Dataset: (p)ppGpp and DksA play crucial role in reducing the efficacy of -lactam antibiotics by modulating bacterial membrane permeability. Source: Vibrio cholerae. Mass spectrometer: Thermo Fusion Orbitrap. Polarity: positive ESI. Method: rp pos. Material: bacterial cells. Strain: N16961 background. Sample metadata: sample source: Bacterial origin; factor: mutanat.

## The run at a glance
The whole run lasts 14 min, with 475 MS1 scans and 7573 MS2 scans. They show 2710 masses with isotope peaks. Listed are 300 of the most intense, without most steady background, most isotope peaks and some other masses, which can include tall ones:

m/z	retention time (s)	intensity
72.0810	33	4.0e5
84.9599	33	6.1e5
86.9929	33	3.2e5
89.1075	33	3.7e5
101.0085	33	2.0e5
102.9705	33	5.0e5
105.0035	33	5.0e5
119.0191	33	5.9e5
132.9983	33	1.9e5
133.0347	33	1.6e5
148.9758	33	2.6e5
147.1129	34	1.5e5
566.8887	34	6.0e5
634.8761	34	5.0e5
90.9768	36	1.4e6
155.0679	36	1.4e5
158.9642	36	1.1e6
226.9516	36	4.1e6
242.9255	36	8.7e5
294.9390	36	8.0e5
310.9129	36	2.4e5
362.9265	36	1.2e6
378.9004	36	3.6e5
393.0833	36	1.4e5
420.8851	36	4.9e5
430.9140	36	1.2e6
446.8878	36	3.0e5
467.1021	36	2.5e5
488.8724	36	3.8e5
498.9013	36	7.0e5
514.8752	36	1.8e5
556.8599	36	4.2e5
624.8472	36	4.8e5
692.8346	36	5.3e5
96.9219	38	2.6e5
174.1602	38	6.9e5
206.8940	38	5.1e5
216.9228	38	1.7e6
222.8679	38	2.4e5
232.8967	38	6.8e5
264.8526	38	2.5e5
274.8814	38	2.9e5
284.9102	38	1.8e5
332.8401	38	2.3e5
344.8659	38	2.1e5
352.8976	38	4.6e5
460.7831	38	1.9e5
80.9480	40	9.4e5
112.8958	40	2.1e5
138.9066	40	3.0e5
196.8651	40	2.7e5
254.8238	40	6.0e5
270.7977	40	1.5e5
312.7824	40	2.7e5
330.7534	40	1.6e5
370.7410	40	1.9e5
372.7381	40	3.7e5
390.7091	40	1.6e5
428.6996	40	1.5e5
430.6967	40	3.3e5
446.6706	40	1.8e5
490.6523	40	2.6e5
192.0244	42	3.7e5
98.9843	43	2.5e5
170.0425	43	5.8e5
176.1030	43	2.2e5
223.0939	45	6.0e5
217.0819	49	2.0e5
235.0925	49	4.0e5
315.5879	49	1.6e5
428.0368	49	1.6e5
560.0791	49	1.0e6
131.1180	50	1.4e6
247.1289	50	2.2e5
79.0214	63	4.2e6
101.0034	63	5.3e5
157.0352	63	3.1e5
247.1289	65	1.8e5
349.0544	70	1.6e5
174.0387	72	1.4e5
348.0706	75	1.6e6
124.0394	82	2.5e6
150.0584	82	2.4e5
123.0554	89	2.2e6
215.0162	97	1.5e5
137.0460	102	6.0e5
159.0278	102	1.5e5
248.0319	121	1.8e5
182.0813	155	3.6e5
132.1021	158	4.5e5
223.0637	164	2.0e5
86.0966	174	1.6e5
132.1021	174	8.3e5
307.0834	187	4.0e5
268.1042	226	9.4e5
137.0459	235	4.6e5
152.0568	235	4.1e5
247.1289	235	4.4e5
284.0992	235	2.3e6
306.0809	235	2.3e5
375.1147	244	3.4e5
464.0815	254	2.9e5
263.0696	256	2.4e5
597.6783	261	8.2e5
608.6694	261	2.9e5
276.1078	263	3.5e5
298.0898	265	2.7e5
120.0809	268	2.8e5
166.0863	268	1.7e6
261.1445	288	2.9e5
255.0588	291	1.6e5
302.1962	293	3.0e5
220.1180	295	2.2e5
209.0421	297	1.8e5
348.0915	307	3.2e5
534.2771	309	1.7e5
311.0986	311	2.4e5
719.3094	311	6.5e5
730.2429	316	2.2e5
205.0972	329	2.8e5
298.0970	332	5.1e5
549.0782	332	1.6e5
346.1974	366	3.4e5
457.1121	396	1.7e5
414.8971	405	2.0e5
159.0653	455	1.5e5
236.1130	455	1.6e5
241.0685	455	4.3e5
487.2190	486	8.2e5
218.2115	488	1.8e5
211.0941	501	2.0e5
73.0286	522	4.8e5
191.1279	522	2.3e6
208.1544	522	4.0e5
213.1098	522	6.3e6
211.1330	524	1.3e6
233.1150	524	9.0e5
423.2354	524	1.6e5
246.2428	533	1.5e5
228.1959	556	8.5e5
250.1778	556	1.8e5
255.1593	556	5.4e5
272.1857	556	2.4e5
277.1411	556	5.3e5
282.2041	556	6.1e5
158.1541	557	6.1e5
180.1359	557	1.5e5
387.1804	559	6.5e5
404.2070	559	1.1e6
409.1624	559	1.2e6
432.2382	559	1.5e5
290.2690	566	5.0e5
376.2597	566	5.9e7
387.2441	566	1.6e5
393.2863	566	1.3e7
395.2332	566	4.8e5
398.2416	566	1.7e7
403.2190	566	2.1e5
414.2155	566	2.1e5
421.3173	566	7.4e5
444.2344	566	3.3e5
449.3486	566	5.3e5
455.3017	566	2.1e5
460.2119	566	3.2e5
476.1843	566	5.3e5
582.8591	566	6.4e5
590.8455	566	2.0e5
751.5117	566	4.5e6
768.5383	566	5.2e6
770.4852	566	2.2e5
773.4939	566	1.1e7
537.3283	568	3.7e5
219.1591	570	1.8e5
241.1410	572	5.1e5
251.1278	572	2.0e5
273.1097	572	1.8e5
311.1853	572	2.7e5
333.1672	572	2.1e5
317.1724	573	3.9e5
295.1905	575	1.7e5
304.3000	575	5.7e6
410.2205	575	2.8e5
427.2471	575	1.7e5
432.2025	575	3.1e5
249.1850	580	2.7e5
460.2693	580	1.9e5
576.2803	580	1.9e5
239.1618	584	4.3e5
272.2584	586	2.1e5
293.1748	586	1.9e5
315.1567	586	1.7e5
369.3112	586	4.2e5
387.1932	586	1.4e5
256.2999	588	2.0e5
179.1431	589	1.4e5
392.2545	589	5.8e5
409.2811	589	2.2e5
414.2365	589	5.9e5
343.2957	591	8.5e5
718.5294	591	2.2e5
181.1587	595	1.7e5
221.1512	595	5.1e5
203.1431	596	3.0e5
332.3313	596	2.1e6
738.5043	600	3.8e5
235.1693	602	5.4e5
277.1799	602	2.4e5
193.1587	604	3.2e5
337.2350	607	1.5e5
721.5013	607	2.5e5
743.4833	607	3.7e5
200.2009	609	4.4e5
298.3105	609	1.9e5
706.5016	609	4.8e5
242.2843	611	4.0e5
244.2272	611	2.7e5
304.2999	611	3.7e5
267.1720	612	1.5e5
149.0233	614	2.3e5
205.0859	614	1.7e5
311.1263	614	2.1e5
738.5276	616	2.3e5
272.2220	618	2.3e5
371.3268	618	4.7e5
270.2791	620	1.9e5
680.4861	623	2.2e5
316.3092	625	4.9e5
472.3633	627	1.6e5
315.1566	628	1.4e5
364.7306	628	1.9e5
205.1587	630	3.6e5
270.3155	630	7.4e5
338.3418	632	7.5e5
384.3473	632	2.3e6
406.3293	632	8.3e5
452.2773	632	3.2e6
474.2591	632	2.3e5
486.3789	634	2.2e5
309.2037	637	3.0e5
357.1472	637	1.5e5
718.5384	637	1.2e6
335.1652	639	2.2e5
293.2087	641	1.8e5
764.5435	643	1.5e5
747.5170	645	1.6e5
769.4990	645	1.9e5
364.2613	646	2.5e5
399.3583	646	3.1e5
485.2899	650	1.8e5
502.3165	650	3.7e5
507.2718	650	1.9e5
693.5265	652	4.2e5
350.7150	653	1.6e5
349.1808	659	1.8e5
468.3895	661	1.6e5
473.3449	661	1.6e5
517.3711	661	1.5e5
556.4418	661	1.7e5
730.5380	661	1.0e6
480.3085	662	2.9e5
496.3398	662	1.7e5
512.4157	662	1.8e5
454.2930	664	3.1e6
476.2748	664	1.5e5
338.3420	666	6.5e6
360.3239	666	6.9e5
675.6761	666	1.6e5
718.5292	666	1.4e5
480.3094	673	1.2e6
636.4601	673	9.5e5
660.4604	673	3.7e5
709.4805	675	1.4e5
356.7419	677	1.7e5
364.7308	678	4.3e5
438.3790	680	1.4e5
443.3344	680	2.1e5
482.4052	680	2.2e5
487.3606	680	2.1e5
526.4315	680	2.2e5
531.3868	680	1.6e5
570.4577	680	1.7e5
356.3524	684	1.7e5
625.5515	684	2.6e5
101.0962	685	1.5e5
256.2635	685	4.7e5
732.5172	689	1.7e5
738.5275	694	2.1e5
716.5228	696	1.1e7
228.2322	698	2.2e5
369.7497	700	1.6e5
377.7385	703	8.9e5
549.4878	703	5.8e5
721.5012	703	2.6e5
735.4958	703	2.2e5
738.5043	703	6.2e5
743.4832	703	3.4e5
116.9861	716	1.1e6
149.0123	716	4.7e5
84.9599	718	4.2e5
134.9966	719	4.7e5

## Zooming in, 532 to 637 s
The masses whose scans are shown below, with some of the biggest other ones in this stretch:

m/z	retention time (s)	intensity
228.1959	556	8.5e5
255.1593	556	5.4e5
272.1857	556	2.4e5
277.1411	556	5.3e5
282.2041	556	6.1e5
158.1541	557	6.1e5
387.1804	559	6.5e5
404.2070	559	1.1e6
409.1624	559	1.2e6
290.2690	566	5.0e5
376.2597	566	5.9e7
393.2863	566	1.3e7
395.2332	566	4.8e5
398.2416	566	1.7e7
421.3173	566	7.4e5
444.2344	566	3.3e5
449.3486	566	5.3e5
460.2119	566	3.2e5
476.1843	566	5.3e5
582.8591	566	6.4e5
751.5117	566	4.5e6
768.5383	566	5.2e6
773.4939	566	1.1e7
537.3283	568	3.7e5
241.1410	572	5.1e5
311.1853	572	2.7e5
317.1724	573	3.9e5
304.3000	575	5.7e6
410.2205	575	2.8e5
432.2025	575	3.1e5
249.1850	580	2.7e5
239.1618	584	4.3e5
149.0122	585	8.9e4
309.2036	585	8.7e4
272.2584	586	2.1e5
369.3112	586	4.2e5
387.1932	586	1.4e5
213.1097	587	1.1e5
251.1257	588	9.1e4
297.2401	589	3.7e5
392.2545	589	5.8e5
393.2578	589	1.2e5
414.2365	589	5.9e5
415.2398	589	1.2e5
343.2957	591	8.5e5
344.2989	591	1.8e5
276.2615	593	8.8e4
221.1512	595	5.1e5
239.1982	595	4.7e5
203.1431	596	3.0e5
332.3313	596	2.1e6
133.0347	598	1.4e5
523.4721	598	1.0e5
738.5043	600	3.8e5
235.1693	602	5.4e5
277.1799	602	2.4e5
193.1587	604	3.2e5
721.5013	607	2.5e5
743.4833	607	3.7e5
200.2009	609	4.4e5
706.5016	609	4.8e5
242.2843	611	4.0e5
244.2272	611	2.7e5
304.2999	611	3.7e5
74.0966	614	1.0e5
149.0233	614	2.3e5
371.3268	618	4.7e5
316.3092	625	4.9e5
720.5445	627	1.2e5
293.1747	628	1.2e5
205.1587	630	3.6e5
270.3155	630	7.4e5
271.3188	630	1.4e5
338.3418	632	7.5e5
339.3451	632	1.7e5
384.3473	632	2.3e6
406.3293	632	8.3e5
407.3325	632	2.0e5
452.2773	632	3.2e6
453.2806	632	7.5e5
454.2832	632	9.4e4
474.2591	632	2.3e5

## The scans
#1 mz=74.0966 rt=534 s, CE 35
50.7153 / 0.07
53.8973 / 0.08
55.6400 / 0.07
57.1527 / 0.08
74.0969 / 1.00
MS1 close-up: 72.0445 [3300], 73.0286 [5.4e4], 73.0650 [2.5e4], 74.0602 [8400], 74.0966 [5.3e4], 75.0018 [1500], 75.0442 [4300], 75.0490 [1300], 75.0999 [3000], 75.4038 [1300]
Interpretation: Best ion formula, uncertain: C4H12N+. This scan alone may not settle the call.

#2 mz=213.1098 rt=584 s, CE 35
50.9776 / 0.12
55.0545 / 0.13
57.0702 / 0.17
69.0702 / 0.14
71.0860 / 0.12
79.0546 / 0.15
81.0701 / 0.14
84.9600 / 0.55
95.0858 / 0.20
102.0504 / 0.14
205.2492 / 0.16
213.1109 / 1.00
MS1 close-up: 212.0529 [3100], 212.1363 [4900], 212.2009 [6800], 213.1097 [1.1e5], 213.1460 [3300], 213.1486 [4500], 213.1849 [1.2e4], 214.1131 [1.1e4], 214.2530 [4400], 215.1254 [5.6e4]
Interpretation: Best ion formula, uncertain: C9H18NaO4+. Estimated probability 0.50.
Peaks:
  213.1109 C9H18NaO4+ (precursor)
  95.0858 C7H11+
  81.0701 C6H9+
  79.0546 C6H7+
  71.0860 C5H11+
  69.0702 C5H9+
  57.0702 C4H9+
  55.0545 C4H7+

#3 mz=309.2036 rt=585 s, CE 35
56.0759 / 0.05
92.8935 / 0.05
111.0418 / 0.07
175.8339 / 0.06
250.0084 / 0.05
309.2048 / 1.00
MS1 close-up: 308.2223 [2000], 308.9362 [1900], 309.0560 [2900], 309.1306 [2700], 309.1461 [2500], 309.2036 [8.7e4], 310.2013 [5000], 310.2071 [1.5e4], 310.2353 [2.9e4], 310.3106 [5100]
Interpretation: Best ion formula, uncertain: C16H30NaO4+.

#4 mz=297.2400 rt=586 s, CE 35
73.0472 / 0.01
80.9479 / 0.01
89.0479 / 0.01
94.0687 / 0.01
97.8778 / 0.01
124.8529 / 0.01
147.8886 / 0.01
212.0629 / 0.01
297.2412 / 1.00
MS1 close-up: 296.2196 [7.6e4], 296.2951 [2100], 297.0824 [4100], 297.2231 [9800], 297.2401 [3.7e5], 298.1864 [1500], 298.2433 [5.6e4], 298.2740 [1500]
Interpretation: Composition C16H34NaO3+; not identified further. Another ion of the same compound would help confirm this.

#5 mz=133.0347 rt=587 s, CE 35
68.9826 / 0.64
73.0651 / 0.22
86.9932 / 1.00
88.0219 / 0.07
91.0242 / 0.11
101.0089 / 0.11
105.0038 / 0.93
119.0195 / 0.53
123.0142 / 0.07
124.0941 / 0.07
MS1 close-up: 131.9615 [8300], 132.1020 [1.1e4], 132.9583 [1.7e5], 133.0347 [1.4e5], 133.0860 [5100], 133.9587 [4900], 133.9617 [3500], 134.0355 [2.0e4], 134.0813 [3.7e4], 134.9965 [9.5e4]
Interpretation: Likely magnesium adduct ion: MgC3H9O4+. Estimated probability 0.97. The spectrum may be mixed.

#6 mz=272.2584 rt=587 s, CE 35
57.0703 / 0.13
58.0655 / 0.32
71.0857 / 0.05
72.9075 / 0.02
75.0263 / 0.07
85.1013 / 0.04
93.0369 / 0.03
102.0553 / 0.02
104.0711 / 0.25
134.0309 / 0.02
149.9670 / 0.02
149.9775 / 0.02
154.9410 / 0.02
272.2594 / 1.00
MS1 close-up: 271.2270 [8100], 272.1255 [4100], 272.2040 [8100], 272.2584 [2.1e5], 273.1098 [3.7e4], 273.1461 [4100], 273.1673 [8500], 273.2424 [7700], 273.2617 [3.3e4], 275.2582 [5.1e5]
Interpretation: [M+H]+ of C16H33NO2; probably 2-(Dodecyldimethylammonio)acetate, CCCCCCCCCCCC[N+](C)(C)CC(=O)[O-] or a near isomer. Estimated probability 0.81. Likely class: Carboxylic acids and derivatives.
Peaks:
  272.2594 C16H34NO2+ (precursor)
  104.0711 C4H10NO2+
  102.0553 C4H8NO2+
  85.1013 C6H13+
  71.0857 C5H11+
  58.0655 C3H8N+
  57.0703 C4H9+

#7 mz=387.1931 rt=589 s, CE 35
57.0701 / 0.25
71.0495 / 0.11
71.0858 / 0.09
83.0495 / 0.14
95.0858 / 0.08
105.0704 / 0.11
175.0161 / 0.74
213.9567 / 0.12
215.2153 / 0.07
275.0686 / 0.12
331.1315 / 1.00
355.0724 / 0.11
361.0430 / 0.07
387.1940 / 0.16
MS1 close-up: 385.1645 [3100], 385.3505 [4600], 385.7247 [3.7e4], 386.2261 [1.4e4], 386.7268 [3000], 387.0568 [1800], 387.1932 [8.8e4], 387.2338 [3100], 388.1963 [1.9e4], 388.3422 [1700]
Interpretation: Best ion formula, uncertain: C21H27N2O5+. Estimated probability 0.75.
Peaks:
  387.1940 C21H27N2O5+ (precursor)
  331.1315 C17H19N2O5+ loss of C4H8
  105.0704 C8H9+
  95.0858 C7H11+
  83.0495 C5H7O+
  71.0858 C5H11+
  71.0495 C4H7O+
  57.0701 C4H9+

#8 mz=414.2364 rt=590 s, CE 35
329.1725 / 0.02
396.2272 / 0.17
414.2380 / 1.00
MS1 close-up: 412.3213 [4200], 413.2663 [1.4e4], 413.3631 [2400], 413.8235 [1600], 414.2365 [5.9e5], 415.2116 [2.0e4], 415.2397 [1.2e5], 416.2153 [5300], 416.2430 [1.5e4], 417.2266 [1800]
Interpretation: Likely formula C21H33N3O4 ([M+Na]+, ion C21H33N3NaO4+). Another ion of the same compound would help confirm this. Estimated probability 0.70.
Peaks:
  414.2380 C21H33N3NaO4+ (precursor)
  396.2272 C21H31N3NaO3+ loss of H2O
  329.1725 C16H24N3NaO3+•

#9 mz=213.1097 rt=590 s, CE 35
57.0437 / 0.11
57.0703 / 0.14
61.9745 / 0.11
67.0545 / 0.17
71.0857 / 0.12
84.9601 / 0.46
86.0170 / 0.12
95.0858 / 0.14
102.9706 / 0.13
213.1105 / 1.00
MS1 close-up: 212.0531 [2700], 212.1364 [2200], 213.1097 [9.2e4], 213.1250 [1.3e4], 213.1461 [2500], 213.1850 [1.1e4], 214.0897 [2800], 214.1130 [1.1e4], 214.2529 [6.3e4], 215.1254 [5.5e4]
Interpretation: Composition C9H18NaO4+; not identified further. Another ion of the same compound would help confirm this.

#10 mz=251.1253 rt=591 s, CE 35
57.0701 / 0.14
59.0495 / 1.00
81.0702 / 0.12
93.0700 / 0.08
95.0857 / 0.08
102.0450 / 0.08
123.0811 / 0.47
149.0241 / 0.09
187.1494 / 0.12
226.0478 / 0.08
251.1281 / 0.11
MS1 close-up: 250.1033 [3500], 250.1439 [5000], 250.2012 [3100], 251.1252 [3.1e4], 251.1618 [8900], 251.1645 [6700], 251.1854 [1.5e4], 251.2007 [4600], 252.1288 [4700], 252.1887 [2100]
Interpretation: Best ion formula, uncertain: C12H20NaO4+. This spectrum alone may not be enough to confirm it. Estimated probability 0.56. The spectrum may be mixed.
Peaks:
  251.1281 C12H20NaO4+ (precursor)
  123.0811 C8H11O+
  95.0857 C7H11+
  93.0700 C7H9+
  81.0702 C6H9+
  59.0495 C3H7O+
  57.0701 C4H9+

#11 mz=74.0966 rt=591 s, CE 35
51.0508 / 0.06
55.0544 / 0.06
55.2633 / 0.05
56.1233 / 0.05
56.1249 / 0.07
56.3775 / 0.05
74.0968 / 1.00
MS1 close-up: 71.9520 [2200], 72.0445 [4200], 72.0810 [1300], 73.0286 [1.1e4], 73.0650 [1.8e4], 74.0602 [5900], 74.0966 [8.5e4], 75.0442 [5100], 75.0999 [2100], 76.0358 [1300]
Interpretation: Best ion formula, uncertain: C4H12N+. This scan alone may not settle the call.

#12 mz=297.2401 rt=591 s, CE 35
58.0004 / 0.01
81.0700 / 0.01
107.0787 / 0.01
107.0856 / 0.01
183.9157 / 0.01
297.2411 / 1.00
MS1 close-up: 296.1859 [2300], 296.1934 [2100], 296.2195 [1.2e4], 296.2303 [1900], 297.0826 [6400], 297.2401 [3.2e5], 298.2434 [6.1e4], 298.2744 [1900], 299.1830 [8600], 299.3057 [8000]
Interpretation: Composition C16H34NaO3+; not identified further. Another ion of the same compound would help confirm this.

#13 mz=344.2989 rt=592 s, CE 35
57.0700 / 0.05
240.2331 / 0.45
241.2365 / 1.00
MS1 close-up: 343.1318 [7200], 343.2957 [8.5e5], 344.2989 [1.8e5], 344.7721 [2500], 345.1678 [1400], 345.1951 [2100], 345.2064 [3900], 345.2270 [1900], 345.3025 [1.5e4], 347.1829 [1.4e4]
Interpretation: Composition C19H39N2O3+; not identified further. The selected precursor is its M+1 isotope peak.

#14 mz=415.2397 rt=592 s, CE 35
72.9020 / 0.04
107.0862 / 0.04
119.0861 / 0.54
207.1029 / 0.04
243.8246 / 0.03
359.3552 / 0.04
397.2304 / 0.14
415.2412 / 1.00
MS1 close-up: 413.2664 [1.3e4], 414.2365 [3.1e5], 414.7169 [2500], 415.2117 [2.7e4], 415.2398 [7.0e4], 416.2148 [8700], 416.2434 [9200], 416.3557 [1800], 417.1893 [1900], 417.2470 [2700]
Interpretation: Best ion formula, uncertain: C25H36O3P+. May be an in-source fragment. Estimated probability 0.68.
Peaks:
  415.2412 C25H36O3P+ (precursor)
  119.0861 C9H11+
  107.0862 C8H11+

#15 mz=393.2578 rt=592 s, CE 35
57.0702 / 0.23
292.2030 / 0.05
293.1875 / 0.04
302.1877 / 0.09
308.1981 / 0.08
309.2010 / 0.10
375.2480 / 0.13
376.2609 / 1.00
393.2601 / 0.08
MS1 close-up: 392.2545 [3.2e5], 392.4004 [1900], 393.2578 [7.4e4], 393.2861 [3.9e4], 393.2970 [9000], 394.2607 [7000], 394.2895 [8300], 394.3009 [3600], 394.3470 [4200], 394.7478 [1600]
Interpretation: Best ion formula, uncertain: C21H34N3O4+. The selected precursor is its M+1 isotope peak.

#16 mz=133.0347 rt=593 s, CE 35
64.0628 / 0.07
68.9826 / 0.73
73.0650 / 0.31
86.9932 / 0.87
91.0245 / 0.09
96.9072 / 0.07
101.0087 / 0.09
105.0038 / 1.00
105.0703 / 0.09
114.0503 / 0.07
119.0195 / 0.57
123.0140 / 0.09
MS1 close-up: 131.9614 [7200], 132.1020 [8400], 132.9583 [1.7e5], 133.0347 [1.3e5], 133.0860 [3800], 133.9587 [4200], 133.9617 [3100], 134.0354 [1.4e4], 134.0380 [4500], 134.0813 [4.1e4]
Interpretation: Likely magnesium adduct ion: MgC3H9O4+. Estimated probability 0.97. The spectrum may be mixed.

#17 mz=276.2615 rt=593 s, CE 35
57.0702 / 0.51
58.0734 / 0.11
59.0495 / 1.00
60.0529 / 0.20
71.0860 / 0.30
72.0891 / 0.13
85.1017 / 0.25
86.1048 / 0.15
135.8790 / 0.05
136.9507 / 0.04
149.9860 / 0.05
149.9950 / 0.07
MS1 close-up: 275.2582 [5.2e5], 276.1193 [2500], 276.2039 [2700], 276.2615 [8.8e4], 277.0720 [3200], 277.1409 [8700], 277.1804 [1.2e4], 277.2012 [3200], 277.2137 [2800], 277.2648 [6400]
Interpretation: Likely formula C16H34O3 ([M+H]+, ion C16H35O3+). The selected precursor is its M+1 isotope peak. Estimated probability 0.92.

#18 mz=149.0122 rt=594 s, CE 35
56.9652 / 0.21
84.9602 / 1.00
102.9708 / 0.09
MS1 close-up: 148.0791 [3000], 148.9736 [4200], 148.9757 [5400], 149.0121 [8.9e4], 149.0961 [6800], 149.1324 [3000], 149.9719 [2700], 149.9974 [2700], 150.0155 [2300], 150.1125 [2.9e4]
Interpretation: Likely calcium adduct ion: CaC3H9O4+. Estimated probability 0.96.

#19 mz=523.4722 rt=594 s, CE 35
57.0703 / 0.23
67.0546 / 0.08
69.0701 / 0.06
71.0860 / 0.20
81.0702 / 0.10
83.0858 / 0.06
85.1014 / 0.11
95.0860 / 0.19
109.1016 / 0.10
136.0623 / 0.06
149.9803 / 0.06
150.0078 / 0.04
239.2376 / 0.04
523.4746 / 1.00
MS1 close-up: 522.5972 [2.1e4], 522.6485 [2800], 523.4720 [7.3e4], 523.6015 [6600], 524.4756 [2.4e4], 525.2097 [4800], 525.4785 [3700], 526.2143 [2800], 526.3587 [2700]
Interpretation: Likely formula C33H64O5 ([M+H-H2O]+, ion C33H63O4+). Estimated probability 0.90. Likely class: Glycerolipids.
Peaks:
  523.4746 C33H63O4+ (precursor)
  239.2376 C16H31O+
  109.1016 C8H13+
  95.0860 C7H11+
  85.1014 C6H13+
  83.0858 C6H11+
  81.0702 C6H9+
  71.0860 C5H11+
  69.0701 C5H9+
  67.0546 C5H7+
  57.0703 C4H9+

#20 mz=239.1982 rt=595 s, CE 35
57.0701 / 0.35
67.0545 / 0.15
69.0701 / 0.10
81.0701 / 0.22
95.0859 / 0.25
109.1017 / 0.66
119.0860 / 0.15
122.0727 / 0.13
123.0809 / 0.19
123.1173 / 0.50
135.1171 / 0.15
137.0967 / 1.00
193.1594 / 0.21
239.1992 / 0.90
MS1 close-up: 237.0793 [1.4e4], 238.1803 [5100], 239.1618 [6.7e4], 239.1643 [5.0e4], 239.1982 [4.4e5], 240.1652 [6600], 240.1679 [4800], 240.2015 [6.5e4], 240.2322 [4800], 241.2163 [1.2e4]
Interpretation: Best ion formula, uncertain: C13H28NaO2+. May be an in-source fragment. Estimated probability 0.68.
Peaks:
  239.1992 C13H28NaO2+ (precursor)
  123.1173 C9H15+
  109.1017 C8H13+
  95.0859 C7H11+
  81.0701 C6H9+
  69.0701 C5H9+
  67.0545 C5H7+
  57.0701 C4H9+

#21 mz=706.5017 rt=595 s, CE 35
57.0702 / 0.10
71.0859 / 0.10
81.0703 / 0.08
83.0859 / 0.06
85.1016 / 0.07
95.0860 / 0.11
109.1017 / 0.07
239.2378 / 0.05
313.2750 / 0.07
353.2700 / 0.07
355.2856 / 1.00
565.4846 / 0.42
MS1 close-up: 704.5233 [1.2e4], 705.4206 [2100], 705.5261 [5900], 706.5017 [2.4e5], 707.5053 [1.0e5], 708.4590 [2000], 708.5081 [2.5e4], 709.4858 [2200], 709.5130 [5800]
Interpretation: Best ion formula, uncertain: C37H73NO9P+. Estimated probability 0.74. Likely class: Glycerophospholipids.
Peaks:
  565.4846 C35H65O5+
  355.2856 C21H39O4+
  353.2700 C21H37O4+
  313.2750 C19H37O3+
  239.2378 C16H31O+
  109.1017 C8H13+
  95.0860 C7H11+
  85.1016 C6H13+
  83.0859 C6H11+
  81.0703 C6H9+
  71.0859 C5H11+
  57.0702 C4H9+

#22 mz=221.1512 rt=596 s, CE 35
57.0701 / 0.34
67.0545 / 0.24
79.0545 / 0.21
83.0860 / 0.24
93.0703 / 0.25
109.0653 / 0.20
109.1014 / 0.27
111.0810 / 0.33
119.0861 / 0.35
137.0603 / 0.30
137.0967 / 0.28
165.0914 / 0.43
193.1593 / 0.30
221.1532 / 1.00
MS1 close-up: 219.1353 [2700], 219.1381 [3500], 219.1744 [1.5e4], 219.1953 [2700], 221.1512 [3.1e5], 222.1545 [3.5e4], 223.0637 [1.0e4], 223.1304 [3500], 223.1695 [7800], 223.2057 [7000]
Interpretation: Composition C12H22NaO2+; not identified further. Another ion of the same compound would help confirm this. Estimated probability 0.98.
Peaks:
  221.1532 C12H22NaO2+ (precursor)
  137.0967 C9H13O+
  119.0861 C9H11+
  111.0810 C7H11O+
  109.1014 C8H13+
  109.0653 C7H9O+
  93.0703 C7H9+
  83.0860 C6H11+
  79.0545 C6H7+
  67.0545 C5H7+
  57.0701 C4H9+

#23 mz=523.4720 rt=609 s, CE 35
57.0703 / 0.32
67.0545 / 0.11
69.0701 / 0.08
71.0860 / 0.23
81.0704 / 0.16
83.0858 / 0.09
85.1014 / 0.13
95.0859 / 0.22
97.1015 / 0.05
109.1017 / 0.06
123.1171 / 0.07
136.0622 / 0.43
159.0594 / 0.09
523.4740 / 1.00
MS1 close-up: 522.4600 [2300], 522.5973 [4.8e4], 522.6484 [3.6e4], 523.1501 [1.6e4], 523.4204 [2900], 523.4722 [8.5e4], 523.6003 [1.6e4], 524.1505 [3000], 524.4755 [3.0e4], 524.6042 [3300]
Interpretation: Composition C33H63O4+; not identified further. Estimated probability 1.00. Likely class: Glycerolipids.
Peaks:
  523.4740 C33H63O4+ (precursor)
  123.1171 C9H15+
  109.1017 C8H13+
  97.1015 C7H13+
  95.0859 C7H11+
  85.1014 C6H13+
  83.0858 C6H11+
  81.0704 C6H9+
  71.0860 C5H11+
  69.0701 C5H9+
  67.0545 C5H7+
  57.0703 C4H9+

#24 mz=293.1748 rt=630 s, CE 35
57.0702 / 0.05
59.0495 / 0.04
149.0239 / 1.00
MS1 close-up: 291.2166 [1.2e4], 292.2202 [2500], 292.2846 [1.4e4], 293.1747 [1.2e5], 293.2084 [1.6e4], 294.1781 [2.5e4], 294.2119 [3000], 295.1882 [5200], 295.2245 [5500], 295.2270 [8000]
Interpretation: Likely formula C17H24O4 ([M+H]+, ion C17H25O4+). Estimated probability 1.00. Likely class: Benzene and substituted derivatives.
Peaks:
  149.0239 C8H5O3+
  59.0495 C3H7O+
  57.0702 C4H9+
Ranked candidates for C17H24O4 [M+H]+:
  monoisononyl phthalate, CC(C)CCCCCCOC(=O)c1ccccc1C(=O)O (18%)
  2-nonoxycarbonylbenzoic acid, CCCCCCCCCOC(=O)c1ccccc1C(=O)O (17%)
  something else (65%)

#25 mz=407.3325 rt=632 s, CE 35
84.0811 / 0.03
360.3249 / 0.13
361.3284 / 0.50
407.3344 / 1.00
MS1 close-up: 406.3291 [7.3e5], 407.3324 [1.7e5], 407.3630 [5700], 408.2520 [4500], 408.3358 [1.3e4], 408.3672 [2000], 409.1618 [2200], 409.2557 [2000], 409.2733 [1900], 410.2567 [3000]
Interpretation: Composition C23H45NNaO3+; not identified further. The selected precursor is its M+1 isotope peak.

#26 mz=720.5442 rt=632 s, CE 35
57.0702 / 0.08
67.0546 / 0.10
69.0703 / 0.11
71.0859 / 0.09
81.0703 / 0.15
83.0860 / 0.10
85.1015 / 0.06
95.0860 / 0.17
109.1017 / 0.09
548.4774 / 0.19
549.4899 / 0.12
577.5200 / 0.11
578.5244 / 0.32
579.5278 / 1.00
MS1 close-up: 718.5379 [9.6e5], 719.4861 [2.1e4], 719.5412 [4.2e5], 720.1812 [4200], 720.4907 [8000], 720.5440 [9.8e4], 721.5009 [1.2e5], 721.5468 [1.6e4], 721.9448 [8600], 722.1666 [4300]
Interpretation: Best ion formula, uncertain: C39H77NO8P+. The selected precursor is its M+2 isotope peak. Estimated probability 0.79.

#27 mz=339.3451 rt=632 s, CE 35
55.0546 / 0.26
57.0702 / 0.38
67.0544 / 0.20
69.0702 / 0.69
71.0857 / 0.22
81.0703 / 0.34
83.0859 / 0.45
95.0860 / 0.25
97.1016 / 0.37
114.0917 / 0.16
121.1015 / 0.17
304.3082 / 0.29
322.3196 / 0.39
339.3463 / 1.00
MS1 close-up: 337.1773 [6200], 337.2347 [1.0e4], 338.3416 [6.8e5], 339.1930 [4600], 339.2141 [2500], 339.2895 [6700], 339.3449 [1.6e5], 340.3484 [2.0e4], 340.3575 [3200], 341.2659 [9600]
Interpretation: Lipid FA 22:1 amide (C22H43NO, [M+H]+); chains and positions are not fixed. The selected precursor is its M+1 isotope peak. Estimated probability 0.91.

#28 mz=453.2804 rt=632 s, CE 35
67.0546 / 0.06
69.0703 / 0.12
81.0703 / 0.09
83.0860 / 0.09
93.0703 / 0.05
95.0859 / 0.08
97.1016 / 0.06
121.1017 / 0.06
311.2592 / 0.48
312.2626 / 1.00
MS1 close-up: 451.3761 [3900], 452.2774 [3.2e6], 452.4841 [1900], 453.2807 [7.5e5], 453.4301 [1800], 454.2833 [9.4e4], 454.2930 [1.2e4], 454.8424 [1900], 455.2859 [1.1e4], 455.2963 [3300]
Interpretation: Composition C21H43NO7P+; not identified further. The selected precursor is its M+1 isotope peak.

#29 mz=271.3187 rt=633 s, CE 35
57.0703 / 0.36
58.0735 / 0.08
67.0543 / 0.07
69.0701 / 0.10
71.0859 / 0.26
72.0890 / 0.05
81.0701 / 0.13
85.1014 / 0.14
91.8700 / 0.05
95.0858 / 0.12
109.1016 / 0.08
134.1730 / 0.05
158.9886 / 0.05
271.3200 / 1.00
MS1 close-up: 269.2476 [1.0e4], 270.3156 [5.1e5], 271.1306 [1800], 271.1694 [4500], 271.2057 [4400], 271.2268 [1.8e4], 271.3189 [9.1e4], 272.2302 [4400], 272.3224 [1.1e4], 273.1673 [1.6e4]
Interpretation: Composition C18H40N+; not identified further. The selected precursor is its M+1 isotope peak. Estimated probability 0.98.

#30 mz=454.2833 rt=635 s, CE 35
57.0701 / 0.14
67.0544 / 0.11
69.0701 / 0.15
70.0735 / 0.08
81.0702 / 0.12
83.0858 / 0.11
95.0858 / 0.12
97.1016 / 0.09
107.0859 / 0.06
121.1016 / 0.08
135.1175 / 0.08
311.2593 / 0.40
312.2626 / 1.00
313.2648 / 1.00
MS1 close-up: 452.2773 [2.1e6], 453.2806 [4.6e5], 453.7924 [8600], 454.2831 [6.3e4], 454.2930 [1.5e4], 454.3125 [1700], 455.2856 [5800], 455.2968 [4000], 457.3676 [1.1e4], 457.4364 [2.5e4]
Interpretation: Precursor loses C2H8NO4P to 313.2648. Fragments with one fitting formula: 135.1175 C10H15+, 121.1016 C9H13+, 107.0859 C8H11+, 97.1016 C7H13+, 95.0858 C7H11+, 83.0858 C6H11+, 81.0702 C6H9+, 69.0701 C5H9+, 67.0544 C5H7+, 57.0701 C4H9+.

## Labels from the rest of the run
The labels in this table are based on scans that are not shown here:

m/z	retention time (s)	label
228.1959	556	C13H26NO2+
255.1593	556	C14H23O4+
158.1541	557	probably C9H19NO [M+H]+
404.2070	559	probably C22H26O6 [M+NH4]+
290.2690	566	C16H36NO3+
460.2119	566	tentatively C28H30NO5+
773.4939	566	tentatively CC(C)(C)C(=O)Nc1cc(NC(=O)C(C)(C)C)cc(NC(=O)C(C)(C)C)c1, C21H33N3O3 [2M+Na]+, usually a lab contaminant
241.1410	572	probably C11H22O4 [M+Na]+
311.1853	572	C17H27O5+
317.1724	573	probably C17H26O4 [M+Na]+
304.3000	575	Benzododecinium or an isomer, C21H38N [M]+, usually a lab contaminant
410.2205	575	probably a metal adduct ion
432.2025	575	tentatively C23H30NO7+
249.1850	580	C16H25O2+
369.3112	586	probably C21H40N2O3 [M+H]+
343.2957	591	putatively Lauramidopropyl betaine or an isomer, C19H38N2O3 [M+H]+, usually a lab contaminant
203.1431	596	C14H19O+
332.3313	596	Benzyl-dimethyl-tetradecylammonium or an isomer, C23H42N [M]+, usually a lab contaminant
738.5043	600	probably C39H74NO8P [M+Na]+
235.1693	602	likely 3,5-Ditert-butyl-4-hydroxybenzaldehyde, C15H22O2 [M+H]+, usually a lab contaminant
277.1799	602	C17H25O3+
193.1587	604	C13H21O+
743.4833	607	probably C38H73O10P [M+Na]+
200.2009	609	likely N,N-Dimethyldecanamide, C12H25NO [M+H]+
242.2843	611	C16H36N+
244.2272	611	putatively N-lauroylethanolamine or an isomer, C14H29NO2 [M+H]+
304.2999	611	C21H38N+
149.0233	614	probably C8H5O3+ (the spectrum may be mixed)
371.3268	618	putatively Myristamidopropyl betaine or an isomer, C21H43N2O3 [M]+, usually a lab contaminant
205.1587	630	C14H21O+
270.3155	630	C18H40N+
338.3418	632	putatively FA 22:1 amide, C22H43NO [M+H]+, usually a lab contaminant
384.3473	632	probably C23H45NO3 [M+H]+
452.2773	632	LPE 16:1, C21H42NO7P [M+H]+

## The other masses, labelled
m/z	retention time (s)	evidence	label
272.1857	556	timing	probably [M+NH4]+ of the molecule that gives 255.1593 (C14H22O4)
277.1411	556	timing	probably [M+Na]+ of the molecule that gives 255.1593 (C14H22O4)
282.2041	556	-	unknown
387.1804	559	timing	probably [M+H]+ of the molecule that gives 404.2070 (C22H26O6)
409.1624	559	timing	probably [M+Na]+ of the molecule that gives 404.2070 (C22H26O6)
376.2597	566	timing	probably [M+H]+ of the molecule that gives 773.4939 (C21H33N3O3), usually a lab contaminant
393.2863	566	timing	probably [M+NH4]+ of the molecule that gives 773.4939 (C21H33N3O3), usually a lab contaminant
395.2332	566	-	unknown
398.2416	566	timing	probably [M+Na]+ of the molecule that gives 773.4939 (C21H33N3O3), usually a lab contaminant
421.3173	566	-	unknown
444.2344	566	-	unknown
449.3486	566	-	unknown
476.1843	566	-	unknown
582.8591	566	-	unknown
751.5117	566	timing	probably [2M+H]+ of the molecule that gives 773.4939 (C21H33N3O3), usually a lab contaminant
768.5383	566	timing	probably [2M+NH4]+ of the molecule that gives 773.4939 (C21H33N3O3), usually a lab contaminant
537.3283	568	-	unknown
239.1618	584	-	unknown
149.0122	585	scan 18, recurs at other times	probably a calcium adduct ion (perhaps background, or a peak's tail)
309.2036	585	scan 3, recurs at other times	tentatively C16H30NaO4+ (perhaps background, or a peak's tail)
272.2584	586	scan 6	likely 2-(Dodecyldimethylammonio)acetate or an isomer, C16H33NO2 [M+H]+, usually a lab contaminant
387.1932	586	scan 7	tentatively C21H27N2O5+
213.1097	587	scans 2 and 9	tentatively C9H18NaO4+
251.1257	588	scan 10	tentatively C12H20NaO4+ (the spectrum may be mixed)
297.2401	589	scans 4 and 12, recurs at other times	probably C16H34NaO3+ (perhaps background, or a peak's tail)
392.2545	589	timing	probably [M+H]+ of the molecule that gives 414.2365 (C21H33N3O4)
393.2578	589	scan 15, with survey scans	probably an isotope peak of 392.2545
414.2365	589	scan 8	probably C21H33N3O4 [M+Na]+
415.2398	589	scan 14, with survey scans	probably an isotope peak of 414.2365, and not the ion that its scan alone suggests
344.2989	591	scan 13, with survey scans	probably an isotope peak of 343.2957
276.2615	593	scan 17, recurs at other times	perhaps an isotope peak of C16H35O3+ (perhaps background, or a peak's tail)
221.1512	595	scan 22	probably C12H22NaO2+
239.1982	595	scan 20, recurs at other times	tentatively C13H28NaO2+ (perhaps background, or a peak's tail)
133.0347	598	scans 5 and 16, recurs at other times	probably a magnesium adduct ion (perhaps background, or a peak's tail)
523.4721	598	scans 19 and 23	probably C33H64O5 [M+H-H2O]+
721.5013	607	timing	probably [M+H]+ of the molecule that gives 743.4833 (C38H73O10P)
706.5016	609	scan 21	tentatively C37H73NO9P+
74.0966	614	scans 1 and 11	tentatively C4H12N+
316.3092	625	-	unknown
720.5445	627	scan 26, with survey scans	probably an isotope peak of 718.5384
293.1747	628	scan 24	probably C17H24O4 [M+H]+
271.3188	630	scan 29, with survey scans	probably an isotope peak of 270.3155
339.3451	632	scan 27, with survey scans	probably an isotope peak of 338.3418
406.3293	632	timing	probably [M+Na]+ of the molecule that gives 384.3473 (C23H45NO3)
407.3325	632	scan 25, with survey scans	probably an isotope peak of 406.3293
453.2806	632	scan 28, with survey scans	probably an isotope peak of 452.2773
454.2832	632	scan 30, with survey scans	probably an isotope peak of 452.2773
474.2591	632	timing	probably [M+Na]+ of the molecule that gives 452.2773 (LPE 16:1)

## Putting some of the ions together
- At 556 s, 3 masses probably come from one molecule, C14H22O4: 255.1593 [M+H]+, 277.1411 [M+Na]+ and 272.1857 [M+NH4]+.
- At 559 s, 3 masses probably come from one molecule, C22H26O6: 404.2070 [M+NH4]+, 387.1804 [M+H]+ and 409.1624 [M+Na]+.
- At 566 s, 6 masses probably come from one molecule, tentatively CC(C)(C)C(=O)Nc1cc(NC(=O)C(C)(C)C)cc(NC(=O)C(C)(C)C)c1 (C21H33N3O3), usually a lab contaminant: 773.4939 [2M+Na]+, 376.2597 [M+H]+, 398.2416 [M+Na]+, 393.2863 [M+NH4]+, 751.5117 [2M+H]+ and 768.5383 [2M+NH4]+.
- At 589 s, 2 masses probably come from one molecule, C21H33N3O4: 414.2365 [M+Na]+ and 392.2545 [M+H]+.
- At 607 s, 2 masses probably come from one molecule, C38H73O10P: 743.4833 [M+Na]+ and 721.5013 [M+H]+.
- At 632 s, 2 masses probably come from one molecule, LPE 16:1 (C21H42NO7P): 452.2773 [M+H]+ and 474.2591 [M+Na]+.
- At 632 s, 2 masses probably come from one molecule, C23H45NO3: 384.3473 [M+H]+ and 406.3293 [M+Na]+.